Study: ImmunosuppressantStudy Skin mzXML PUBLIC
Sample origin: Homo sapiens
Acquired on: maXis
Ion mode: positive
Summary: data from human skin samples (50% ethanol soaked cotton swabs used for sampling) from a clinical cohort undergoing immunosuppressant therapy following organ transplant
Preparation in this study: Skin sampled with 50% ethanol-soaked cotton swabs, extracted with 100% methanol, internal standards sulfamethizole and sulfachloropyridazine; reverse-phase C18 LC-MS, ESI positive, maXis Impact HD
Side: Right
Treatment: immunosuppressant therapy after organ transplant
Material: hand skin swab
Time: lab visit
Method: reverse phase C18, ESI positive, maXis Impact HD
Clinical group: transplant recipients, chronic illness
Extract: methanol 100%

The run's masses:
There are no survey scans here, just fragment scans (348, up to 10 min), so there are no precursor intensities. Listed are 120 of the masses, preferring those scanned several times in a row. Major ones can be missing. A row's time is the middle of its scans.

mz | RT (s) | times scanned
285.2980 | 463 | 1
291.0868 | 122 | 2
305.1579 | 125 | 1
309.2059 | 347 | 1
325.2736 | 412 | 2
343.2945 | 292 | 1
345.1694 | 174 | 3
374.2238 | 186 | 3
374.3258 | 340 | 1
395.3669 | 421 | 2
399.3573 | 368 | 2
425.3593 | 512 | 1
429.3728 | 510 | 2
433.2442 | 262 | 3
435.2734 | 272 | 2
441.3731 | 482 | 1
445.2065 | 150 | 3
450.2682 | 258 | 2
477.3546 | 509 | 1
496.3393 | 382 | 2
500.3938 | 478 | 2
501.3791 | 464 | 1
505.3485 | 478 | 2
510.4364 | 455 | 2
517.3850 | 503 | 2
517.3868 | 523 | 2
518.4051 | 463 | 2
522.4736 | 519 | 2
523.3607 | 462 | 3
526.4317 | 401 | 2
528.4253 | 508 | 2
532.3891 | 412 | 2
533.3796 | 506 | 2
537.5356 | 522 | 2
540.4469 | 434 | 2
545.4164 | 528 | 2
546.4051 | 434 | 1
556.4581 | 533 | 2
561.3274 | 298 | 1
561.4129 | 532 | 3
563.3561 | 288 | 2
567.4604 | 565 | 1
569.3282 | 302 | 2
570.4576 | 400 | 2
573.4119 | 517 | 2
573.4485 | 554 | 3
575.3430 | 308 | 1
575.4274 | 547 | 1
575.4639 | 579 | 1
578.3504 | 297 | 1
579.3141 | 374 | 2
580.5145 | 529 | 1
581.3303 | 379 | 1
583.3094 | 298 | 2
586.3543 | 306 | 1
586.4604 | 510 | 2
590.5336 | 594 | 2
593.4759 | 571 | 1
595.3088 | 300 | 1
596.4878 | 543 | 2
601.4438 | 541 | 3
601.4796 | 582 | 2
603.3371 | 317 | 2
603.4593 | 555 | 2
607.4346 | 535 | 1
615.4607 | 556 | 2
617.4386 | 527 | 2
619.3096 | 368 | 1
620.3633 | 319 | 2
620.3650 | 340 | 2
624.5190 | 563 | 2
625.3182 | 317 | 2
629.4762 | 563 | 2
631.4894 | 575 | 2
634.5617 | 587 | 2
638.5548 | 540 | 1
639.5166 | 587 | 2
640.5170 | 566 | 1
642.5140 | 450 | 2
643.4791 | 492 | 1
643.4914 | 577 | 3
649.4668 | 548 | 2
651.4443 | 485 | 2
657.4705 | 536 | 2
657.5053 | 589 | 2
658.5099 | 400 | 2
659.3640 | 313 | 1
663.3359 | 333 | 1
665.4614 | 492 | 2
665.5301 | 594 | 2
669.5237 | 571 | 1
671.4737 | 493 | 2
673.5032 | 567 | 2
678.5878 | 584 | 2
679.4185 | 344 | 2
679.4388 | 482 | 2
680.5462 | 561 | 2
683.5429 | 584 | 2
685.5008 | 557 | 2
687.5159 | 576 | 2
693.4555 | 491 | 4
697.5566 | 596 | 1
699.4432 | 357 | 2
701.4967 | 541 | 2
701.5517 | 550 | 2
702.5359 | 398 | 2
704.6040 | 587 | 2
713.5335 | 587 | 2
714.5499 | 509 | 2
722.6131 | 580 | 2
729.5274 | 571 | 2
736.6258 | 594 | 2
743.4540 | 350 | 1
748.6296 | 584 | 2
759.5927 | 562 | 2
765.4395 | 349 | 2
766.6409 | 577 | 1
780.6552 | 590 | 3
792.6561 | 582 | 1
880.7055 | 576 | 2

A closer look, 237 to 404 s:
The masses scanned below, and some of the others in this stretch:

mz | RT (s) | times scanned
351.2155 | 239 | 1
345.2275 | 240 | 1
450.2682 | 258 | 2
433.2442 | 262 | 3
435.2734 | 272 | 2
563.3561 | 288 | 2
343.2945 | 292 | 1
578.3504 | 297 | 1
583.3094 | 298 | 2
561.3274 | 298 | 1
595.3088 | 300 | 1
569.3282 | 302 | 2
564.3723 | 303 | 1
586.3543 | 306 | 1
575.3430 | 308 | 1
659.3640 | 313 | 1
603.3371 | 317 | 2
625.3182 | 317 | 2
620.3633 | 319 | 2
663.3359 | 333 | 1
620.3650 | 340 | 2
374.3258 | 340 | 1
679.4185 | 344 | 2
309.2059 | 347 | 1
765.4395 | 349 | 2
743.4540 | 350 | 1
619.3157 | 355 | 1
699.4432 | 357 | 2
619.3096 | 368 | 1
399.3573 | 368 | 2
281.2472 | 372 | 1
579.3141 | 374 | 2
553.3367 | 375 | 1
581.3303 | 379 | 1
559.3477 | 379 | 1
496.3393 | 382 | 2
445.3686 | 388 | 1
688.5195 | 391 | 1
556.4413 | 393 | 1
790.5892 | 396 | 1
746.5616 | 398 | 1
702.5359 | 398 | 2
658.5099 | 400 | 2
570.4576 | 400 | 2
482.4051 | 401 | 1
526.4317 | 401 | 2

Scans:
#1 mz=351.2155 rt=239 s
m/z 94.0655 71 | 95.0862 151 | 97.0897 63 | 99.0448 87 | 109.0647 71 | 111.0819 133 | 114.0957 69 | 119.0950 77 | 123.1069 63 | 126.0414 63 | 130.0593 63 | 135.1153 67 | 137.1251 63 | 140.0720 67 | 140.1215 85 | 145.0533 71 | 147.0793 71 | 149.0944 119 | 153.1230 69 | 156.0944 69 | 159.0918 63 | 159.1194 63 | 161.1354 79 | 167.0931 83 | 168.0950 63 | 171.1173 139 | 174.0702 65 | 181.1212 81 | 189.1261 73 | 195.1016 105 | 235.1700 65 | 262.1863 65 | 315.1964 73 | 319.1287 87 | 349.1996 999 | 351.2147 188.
Best ion formula, uncertain: C20H31O5+.

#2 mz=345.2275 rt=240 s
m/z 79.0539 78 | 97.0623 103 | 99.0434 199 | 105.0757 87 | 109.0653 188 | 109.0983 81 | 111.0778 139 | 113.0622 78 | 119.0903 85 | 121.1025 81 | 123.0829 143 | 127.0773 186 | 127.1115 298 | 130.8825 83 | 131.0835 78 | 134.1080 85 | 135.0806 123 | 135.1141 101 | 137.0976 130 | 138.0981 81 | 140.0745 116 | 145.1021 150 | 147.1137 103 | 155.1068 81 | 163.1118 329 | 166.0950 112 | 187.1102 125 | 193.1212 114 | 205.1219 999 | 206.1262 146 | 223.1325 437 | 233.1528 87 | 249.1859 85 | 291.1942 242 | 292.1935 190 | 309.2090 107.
Best ion formula, uncertain: C18H33O6+. The call may need more than this one scan. Some main peaks are unassigned, so the spectrum may be mixed.

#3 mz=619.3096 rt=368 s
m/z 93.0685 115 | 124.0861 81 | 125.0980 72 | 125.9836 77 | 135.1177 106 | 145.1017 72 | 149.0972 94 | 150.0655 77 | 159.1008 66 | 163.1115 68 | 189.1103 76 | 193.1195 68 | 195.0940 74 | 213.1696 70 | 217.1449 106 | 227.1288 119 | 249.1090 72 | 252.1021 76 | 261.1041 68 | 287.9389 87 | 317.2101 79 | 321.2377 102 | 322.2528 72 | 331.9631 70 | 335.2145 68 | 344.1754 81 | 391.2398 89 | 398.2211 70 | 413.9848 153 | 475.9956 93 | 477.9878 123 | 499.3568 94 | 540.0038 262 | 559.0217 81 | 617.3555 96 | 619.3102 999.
Low-mass fragments fit 149.0972 C10H13O+, 145.1017 C11H13+, 135.1177 C10H15+. Formula: undetermined. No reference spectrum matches.

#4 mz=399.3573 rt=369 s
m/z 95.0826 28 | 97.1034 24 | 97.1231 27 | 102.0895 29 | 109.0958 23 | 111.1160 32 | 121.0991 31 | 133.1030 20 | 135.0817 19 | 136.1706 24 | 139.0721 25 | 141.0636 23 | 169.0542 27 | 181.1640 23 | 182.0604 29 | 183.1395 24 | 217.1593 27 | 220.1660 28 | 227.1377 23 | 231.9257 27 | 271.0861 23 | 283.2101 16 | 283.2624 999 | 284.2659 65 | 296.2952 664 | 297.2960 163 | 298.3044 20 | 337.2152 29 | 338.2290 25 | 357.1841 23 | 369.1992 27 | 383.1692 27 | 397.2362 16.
Ion C23H47N2O3+, likely [M+H]+ of C23H46N2O3; structure open. This scan alone may not settle the call.
Annotated peaks:
- 283.2624 C18H35O2+
- 296.2952 C19H38NO+
Possible structures for C23H46N2O3 [M+H]+ (probability):
- 0.41 pendecamaine, CCCCCCCCCCCCCCCC(=O)NCCC[N+](C)(C)CC(=O)[O-]
- 0.59 none of these

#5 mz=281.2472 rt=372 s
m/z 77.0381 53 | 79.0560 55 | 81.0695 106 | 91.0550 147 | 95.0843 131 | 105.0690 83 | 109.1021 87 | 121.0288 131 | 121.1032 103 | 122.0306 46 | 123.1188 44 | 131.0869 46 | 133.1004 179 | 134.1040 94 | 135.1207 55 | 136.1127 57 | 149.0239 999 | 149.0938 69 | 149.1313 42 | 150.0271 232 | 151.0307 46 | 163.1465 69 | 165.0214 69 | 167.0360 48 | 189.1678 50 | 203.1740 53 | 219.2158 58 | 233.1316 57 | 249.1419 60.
Ion formula C18H33O2+; adduct and structure open. This scan alone may not settle the call. Some main peaks are unassigned, so the spectrum may be mixed.

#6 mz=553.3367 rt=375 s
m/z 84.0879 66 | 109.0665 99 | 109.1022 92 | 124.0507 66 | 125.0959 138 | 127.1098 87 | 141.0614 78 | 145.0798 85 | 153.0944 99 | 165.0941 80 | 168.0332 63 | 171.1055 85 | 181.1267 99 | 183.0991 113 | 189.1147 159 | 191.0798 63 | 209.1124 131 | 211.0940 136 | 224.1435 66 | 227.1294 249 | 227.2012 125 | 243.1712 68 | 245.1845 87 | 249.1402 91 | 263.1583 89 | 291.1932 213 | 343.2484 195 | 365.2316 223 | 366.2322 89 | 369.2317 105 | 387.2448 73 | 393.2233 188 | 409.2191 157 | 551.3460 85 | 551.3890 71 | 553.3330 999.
Best ion formula, uncertain: C28H50NaO9+. Another ion of the same compound would help confirm this.

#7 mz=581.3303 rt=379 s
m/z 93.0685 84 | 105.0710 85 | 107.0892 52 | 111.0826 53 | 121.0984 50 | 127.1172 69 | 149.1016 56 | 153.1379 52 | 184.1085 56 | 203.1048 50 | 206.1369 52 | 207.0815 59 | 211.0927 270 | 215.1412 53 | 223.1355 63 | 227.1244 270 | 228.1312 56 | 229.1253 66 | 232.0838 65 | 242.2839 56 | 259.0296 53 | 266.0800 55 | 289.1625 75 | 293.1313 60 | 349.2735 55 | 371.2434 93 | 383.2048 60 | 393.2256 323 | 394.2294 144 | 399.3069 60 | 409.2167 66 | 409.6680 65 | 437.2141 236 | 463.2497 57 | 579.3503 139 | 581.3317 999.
Best ion formula, uncertain: C29H50NaO10+.
Annotated peaks:
- 203.1048 C11H16NaO2+
- 207.0815 C15H11O+
- 215.1412 C13H20NaO+
- 227.1244 C10H20NaO4+
- 266.0800 C13H14O6+•
- 289.1625 C12H26NaO6+
- 371.2434 C20H35O6+
- 399.3069 C21H44NaO5+
- 437.2141 C21H34NaO8+
- 463.2497 C20H40NaO10+
- 581.3317 C29H50NaO10+ (precursor)

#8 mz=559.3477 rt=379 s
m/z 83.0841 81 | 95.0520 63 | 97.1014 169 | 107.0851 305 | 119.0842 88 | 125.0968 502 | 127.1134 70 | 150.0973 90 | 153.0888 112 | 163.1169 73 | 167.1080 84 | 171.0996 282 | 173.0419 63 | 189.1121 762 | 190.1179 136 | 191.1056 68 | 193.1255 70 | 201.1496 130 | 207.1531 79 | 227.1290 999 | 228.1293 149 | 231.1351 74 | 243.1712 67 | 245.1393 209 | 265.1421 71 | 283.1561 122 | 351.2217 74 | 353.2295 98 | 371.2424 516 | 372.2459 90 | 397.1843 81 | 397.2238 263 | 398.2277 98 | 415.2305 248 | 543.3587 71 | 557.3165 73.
Best ion formula, uncertain: C29H51O10+.
Annotated peaks:
- 97.1014 C7H13+
- 107.0851 C8H11+
- 125.0968 C8H13O+
- 189.1121 C9H17O4+
- 191.1056 C12H15O2+
- 201.1496 C11H21O3+
- 227.1290 C12H19O4+
- 245.1393 C12H21O5+
- 265.1421 C15H21O4+
- 371.2424 C20H35O6+
- 397.2238 C21H33O7+
- 415.2305 C21H35O8+

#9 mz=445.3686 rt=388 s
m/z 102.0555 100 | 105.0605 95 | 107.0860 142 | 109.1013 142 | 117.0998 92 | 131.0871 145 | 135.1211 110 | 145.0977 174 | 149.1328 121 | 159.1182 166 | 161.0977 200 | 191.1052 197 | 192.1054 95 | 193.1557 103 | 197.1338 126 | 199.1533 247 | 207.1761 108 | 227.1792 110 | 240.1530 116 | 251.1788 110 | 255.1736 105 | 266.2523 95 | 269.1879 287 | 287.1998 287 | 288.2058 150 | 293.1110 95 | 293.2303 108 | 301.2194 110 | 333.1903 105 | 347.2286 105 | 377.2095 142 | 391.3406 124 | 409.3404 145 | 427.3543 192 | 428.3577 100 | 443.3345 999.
Best ion formula, uncertain: C29H49O3+. This scan alone may not settle the call. Some main peaks are unassigned, so the spectrum may be mixed.

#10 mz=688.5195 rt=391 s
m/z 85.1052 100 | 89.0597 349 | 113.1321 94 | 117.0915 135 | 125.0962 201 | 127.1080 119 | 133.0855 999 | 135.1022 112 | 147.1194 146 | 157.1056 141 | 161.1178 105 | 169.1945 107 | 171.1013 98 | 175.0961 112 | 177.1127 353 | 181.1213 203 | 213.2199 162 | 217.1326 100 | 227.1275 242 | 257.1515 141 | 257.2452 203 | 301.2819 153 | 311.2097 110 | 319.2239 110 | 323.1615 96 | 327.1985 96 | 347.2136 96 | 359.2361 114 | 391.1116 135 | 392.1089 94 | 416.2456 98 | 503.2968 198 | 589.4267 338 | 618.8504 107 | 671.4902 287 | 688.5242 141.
Ion C34H74NO12+, likely [M+NH4]+ of C34H70O12; structure open. Likely class: Organooxygen compounds.
Annotated peaks:
- 89.0597 C4H9O2+
- 113.1321 C8H17+
- 117.0915 C6H13O2+
- 125.0962 C8H13O+
- 133.0855 C6H13O3+
- 135.1022 C6H15O3+
- 161.1178 C8H17O3+
- 169.1945 C12H25+
- 171.1013 C9H15O3+
- 175.0961 C8H15O4+
- 177.1127 C8H17O4+
- 181.1213 C11H17O2+
- 227.1275 C12H19O4+
- 311.2097 C17H29NO4+•
- 359.2361 C26H31O+
- 671.4902 C34H71O12+ loss of NH3
- 688.5242 C34H74NO12+ (precursor)
Possible structures for C34H70O12 [M+NH4]+ (probability):
- 0.19 CCCCCCCCCCCCOCCOCCOCCOCCOCCOCCOCCOCCOCCOCCOCCO
- 0.09 CCCCCCCCCOCCOCCOCCOCCOCCOCCOCCOCCOCCOCCOCCOCCC
- 0.05 CCCCCCOCCOCCOCCOCCOCCOCCOCCOCCOCCOCCOCCOCCCCCC
- 0.05 CCCCCCCCCCOCCOCCOCCOCCOCCOCCOCCOCCOCCOCCOCCOCC
- 0.05 CCCCCCCOCCOCCOCCOCCOCCOCCOCCOCCOCCOCCOCCOCCCCC
- 0.57 none of these

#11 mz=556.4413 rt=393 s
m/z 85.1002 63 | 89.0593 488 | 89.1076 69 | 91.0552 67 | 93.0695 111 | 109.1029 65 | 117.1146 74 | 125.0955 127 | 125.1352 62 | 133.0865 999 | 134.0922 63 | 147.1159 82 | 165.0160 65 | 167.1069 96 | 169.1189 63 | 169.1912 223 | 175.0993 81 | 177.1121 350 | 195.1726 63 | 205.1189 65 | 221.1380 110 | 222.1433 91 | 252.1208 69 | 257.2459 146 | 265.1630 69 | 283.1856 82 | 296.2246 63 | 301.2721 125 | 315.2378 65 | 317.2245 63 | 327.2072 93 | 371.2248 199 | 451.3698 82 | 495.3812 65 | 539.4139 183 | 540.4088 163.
Ion C28H62NO9+, likely [M+NH4]+ of C28H58O9; structure open. Likely class: Organooxygen compounds.
Annotated peaks:
- 85.1002 C6H13+
- 89.0593 C4H9O2+
- 91.0552 C7H7+
- 93.0695 C7H9+
- 125.0955 C8H13O+
- 133.0865 C6H13O3+
- 147.1159 C11H15+
- 167.1069 C10H15O2+
- 177.1121 C8H17O4+
- 221.1380 C10H21O5+
- 265.1630 C12H25O6+
- 301.2721 C18H37O3+
- 539.4139 C28H59O9+ loss of NH3
- 540.4088 C27H58NO9+ loss of CH4
Possible structures for C28H58O9 [M+NH4]+ (probability):
- 0.47 Octaethylene glycol monododecyl ether, CCCCCCCCCCCCOCCOCCOCCOCCOCCOCCOCCOCCO
- 0.53 none of these

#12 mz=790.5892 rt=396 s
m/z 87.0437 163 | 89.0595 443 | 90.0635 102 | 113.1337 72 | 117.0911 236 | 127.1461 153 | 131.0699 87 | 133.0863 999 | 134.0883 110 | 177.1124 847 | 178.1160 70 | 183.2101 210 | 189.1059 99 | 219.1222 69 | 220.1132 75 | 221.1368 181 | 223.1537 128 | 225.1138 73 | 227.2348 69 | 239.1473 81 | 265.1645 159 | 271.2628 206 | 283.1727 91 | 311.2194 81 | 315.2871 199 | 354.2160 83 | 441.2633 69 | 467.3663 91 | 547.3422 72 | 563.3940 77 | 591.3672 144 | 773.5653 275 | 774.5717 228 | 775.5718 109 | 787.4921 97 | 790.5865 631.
Ion C39H84NO14+, likely [M+NH4]+ of C39H80O14; structure open. Likely class: Organooxygen compounds.
Annotated peaks:
- 87.0437 C4H7O2+
- 89.0595 C4H9O2+
- 117.0911 C6H13O2+
- 131.0699 C6H11O3+
- 133.0863 C6H13O3+
- 177.1124 C8H17O4+
- 183.2101 C13H27+
- 219.1222 C10H19O5+
- 220.1132 C16H14N+
- 223.1537 C10H23O5+
- 265.1645 C12H25O6+
- 271.2628 C17H35O2+
- 773.5653 C39H81O14+ loss of NH3
- 790.5865 C39H84NO14+ (precursor)
Possible structures for C39H80O14 [M+NH4]+ (probability):
- 0.37 CCCCCCCCCCCCCOCCOCCOCCOCCOCCOCCOCCOCCOCCOCCOCCOCCOCCO
- 0.06 CC(C)CCCCCCCCCCOCCOCCOCCOCCOCCOCCOCCOCCOCCOCCOCCOCCOCCO
- 0.57 none of these

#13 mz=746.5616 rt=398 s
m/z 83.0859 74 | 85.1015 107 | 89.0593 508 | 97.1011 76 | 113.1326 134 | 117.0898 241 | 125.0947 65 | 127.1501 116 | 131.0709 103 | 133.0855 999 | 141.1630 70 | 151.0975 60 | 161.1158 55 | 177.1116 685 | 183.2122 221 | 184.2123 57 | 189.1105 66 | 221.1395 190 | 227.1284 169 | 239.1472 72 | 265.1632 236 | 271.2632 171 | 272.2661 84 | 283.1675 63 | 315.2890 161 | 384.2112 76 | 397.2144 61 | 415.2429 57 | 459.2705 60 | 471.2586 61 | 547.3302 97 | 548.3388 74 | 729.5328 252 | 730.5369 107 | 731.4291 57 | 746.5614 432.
Best ion formula, uncertain: C37H80NO13+.
Annotated peaks:
- 83.0859 C6H11+
- 85.1015 C6H13+
- 89.0593 C4H9O2+
- 97.1011 C7H13+
- 113.1326 C8H17+
- 131.0709 C6H11O3+
- 133.0855 C6H13O3+
- 141.1630 C10H21+
- 151.0975 C6H15O4+
- 177.1116 C8H17O4+
- 221.1395 C10H21O5+
- 227.1284 C12H19O4+
- 265.1632 C12H25O6+
- 271.2632 C17H35O2+
- 283.1675 C19H23O2+
- 315.2890 C19H39O3+
- 547.3302 C24H51O13+
- 729.5328 C37H77O13+ loss of NH3
- 746.5614 C37H80NO13+ (precursor)
Possible structures for C37H76O13 [M+NH4]+ (probability):
- 0.28 CCCCCCCCCCCCCOCCOCCOCCOCCOCCOCCOCCOCCOCCOCCOCCOCCO
- 0.04 CC(C)CCCCCCCCCCOCCOCCOCCOCCOCCOCCOCCOCCOCCOCCOCCOCCO
- 0.03 CCCCCCC(CCCCC)COCCOCCOCCOCCOCCOCCOCCOCCOCCOCCOCCOCCO
- 0.65 none of these

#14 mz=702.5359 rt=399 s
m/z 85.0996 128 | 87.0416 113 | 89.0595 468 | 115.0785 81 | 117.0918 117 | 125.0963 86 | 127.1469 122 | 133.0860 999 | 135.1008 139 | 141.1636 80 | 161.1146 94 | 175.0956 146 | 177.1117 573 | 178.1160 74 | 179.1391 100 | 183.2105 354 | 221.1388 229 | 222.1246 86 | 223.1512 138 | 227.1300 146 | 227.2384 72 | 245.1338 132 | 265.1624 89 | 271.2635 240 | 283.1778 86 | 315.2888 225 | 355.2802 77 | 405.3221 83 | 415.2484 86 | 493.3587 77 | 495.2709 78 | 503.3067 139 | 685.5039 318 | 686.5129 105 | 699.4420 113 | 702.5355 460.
Ion C35H76NO12+, likely [M+NH4]+ of C35H72O12; structure open. Likely class: Organooxygen compounds.
Annotated peaks:
- 89.0595 C4H9O2+
- 117.0918 C6H13O2+
- 125.0963 C8H13O+
- 133.0860 C6H13O3+
- 135.1008 C6H15O3+
- 141.1636 C10H21+
- 175.0956 C8H15O4+
- 177.1117 C8H17O4+
- 183.2105 C13H27+
- 221.1388 C10H21O5+
- 227.1300 C15H17NO+•
- 227.2384 C15H31O+
- 245.1338 C19H17+
- 271.2635 C17H35O2+
- 315.2888 C19H39O3+
- 503.3067 C22H47O12+
- 702.5355 C35H76NO12+ (precursor)
Possible structures for C35H72O12 [M+NH4]+ (probability):
- 0.48 CCCCCCCCCCCCCOCCOCCOCCOCCOCCOCCOCCOCCOCCOCCOCCO
- 0.07 CC(C)CCCCCCCCCCOCCOCCOCCOCCOCCOCCOCCOCCOCCOCCOCCO
- 0.45 none of these

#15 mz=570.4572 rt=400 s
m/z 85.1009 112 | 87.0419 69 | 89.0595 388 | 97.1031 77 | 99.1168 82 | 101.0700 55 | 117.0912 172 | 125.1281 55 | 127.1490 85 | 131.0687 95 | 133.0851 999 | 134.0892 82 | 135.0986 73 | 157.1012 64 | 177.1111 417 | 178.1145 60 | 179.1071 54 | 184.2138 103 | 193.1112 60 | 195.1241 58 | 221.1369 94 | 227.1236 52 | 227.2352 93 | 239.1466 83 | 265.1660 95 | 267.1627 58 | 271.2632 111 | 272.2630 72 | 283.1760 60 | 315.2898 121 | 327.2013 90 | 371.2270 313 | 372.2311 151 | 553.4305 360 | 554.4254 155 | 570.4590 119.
Ion C29H64NO9+, likely [M+NH4]+ of C29H60O9; structure open. Likely class: Organooxygen compounds.
Annotated peaks:
- 85.1009 C6H13+
- 89.0595 C4H9O2+
- 99.1168 C7H15+
- 117.0912 C6H13O2+
- 127.1490 C9H19+
- 133.0851 C6H13O3+
- 157.1012 C12H13+
- 177.1111 C8H17O4+
- 179.1071 C11H15O2+
- 265.1660 C12H25O6+
- 271.2632 C17H35O2+
- 283.1760 C12H27O7+
- 327.2013 C14H31O8+
- 371.2270 C16H35O9+
- 553.4305 C29H61O9+ loss of NH3
- 554.4254 C28H60NO9+ loss of CH4
- 570.4590 C29H64NO9+ (precursor)
Possible structures for C29H60O9 [M+NH4]+ (probability):
- 0.32 CCCCCCCCCCCCCOCCOCCOCCOCCOCCOCCOCCOCCO
- 0.07 CC(C)CCCCCCCCCCOCCOCCOCCOCCOCCOCCOCCOCCO
- 0.61 none of these

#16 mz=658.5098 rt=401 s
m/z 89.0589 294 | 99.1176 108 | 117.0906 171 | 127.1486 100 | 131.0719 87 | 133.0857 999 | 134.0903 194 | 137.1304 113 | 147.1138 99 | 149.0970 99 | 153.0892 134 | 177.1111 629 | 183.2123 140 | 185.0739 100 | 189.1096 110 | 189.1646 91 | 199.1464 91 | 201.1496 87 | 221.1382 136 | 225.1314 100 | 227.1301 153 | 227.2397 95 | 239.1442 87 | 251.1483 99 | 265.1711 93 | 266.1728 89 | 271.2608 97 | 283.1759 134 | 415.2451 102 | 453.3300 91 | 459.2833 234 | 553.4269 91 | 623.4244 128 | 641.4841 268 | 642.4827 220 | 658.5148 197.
Best ion formula, uncertain: C33H72NO11+. Likely class: Organooxygen compounds.
Annotated peaks:
- 89.0589 C4H9O2+
- 99.1176 C7H15+
- 117.0906 C6H13O2+
- 127.1486 C9H19+
- 133.0857 C6H13O3+
- 149.0970 C10H13O+
- 177.1111 C8H17O4+
- 189.1646 C14H21+
- 201.1496 C11H21O3+
- 221.1382 C10H21O5+
- 227.1301 C15H17NO+•
- 239.1442 C17H19O+
- 251.1483 C11H23O6+
- 283.1759 C12H27O7+
- 641.4841 C33H69O11+ loss of NH3
- 642.4827 C32H68NO11+ loss of CH4
- 658.5148 C33H72NO11+ (precursor)

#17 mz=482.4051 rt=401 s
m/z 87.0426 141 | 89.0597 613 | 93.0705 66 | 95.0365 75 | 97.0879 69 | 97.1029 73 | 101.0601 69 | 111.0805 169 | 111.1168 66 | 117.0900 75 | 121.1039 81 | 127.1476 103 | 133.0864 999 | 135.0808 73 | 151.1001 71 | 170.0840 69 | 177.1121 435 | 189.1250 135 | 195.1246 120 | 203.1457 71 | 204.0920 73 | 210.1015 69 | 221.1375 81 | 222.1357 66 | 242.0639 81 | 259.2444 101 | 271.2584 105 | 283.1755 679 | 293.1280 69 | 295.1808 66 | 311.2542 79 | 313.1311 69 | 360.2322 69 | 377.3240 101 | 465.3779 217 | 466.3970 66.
Ion C25H56NO7+, likely [M+NH4]+ of C25H52O7; structure open. Likely class: Organooxygen compounds. This scan alone may not settle the call.
Annotated peaks:
- 93.0705 C7H9+
- 101.0601 C5H9O2+
- 111.0805 C7H11O+
- 111.1168 C8H15+
- 117.0900 C6H13O2+
- 127.1476 C9H19+
- 135.0808 C9H11O+
- 195.1246 C11H17NO2+•
- 283.1755 C12H27O7+
- 377.3240 C21H45O5+
- 465.3779 C25H53O7+ loss of NH3

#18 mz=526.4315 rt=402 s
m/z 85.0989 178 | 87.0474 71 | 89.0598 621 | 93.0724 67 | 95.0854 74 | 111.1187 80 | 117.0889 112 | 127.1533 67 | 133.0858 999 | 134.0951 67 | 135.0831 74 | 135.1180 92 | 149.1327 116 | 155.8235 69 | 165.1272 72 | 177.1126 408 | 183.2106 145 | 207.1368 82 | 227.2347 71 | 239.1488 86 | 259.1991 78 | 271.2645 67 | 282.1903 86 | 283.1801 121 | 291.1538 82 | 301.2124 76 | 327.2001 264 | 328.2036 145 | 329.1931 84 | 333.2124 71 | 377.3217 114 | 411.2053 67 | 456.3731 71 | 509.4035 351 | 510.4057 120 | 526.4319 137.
Best ion formula, uncertain: C27H60NO8+. Likely class: Organooxygen compounds.
Annotated peaks:
- 95.0854 C7H11+
- 149.1327 C11H17+
- 165.1272 C11H17O+
- 183.2106 C13H27+
- 207.1368 C13H19O2+
- 239.1488 C10H23O6+
- 271.2645 C17H35O2+
- 282.1903 C12H28NO6+
- 327.2001 C14H31O8+
- 509.4035 C27H57O8+ loss of NH3
- 526.4319 C27H60NO8+ (precursor)

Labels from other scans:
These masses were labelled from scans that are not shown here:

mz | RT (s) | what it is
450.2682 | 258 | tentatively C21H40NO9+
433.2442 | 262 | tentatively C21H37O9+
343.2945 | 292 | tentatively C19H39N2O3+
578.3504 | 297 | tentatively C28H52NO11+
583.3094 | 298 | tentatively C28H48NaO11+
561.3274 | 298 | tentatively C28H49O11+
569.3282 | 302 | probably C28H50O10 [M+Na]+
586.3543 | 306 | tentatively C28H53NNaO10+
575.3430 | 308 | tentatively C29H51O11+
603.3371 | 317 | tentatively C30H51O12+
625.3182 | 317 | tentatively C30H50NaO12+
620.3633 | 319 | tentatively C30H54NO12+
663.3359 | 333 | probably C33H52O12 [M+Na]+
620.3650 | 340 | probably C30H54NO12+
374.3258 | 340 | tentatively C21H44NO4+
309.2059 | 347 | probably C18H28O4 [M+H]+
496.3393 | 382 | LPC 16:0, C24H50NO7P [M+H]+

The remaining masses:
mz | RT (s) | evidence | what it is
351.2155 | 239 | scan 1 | tentatively C20H31O5+
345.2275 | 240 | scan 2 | tentatively C18H33O6+ (the spectrum may be mixed)
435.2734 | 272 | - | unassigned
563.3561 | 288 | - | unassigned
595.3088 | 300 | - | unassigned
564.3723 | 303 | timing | probably [M+NH4]+ of the molecule that gives 569.3282 (C28H50O10)
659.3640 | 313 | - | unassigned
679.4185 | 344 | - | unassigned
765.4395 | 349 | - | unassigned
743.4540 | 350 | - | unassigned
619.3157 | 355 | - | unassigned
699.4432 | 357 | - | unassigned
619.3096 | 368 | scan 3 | unassigned
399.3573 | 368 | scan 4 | probably C23H46N2O3 [M+H]+
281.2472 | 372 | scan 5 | probably C18H33O2+ (the spectrum may be mixed)
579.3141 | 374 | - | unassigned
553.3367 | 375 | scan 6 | tentatively C28H50NaO9+
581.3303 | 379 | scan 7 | tentatively C29H50NaO10+
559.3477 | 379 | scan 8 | tentatively C29H51O10+
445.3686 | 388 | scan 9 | tentatively C29H49O3+ (the spectrum may be mixed)
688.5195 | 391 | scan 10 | probably C34H70O12 [M+NH4]+
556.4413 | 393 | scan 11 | probably C28H58O9 [M+NH4]+
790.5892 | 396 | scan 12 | probably C39H80O14 [M+NH4]+
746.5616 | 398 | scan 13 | tentatively C37H80NO13+
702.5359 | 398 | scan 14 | probably C35H72O12 [M+NH4]+
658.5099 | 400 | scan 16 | tentatively C33H72NO11+
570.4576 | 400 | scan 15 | probably C29H60O9 [M+NH4]+
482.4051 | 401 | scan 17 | probably C25H52O7 [M+NH4]+
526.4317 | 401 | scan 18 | tentatively C27H60NO8+

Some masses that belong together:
- At 302 s, 2 masses probably come from one molecule, C28H50O10: 569.3282 [M+Na]+ and 564.3723 [M+NH4]+.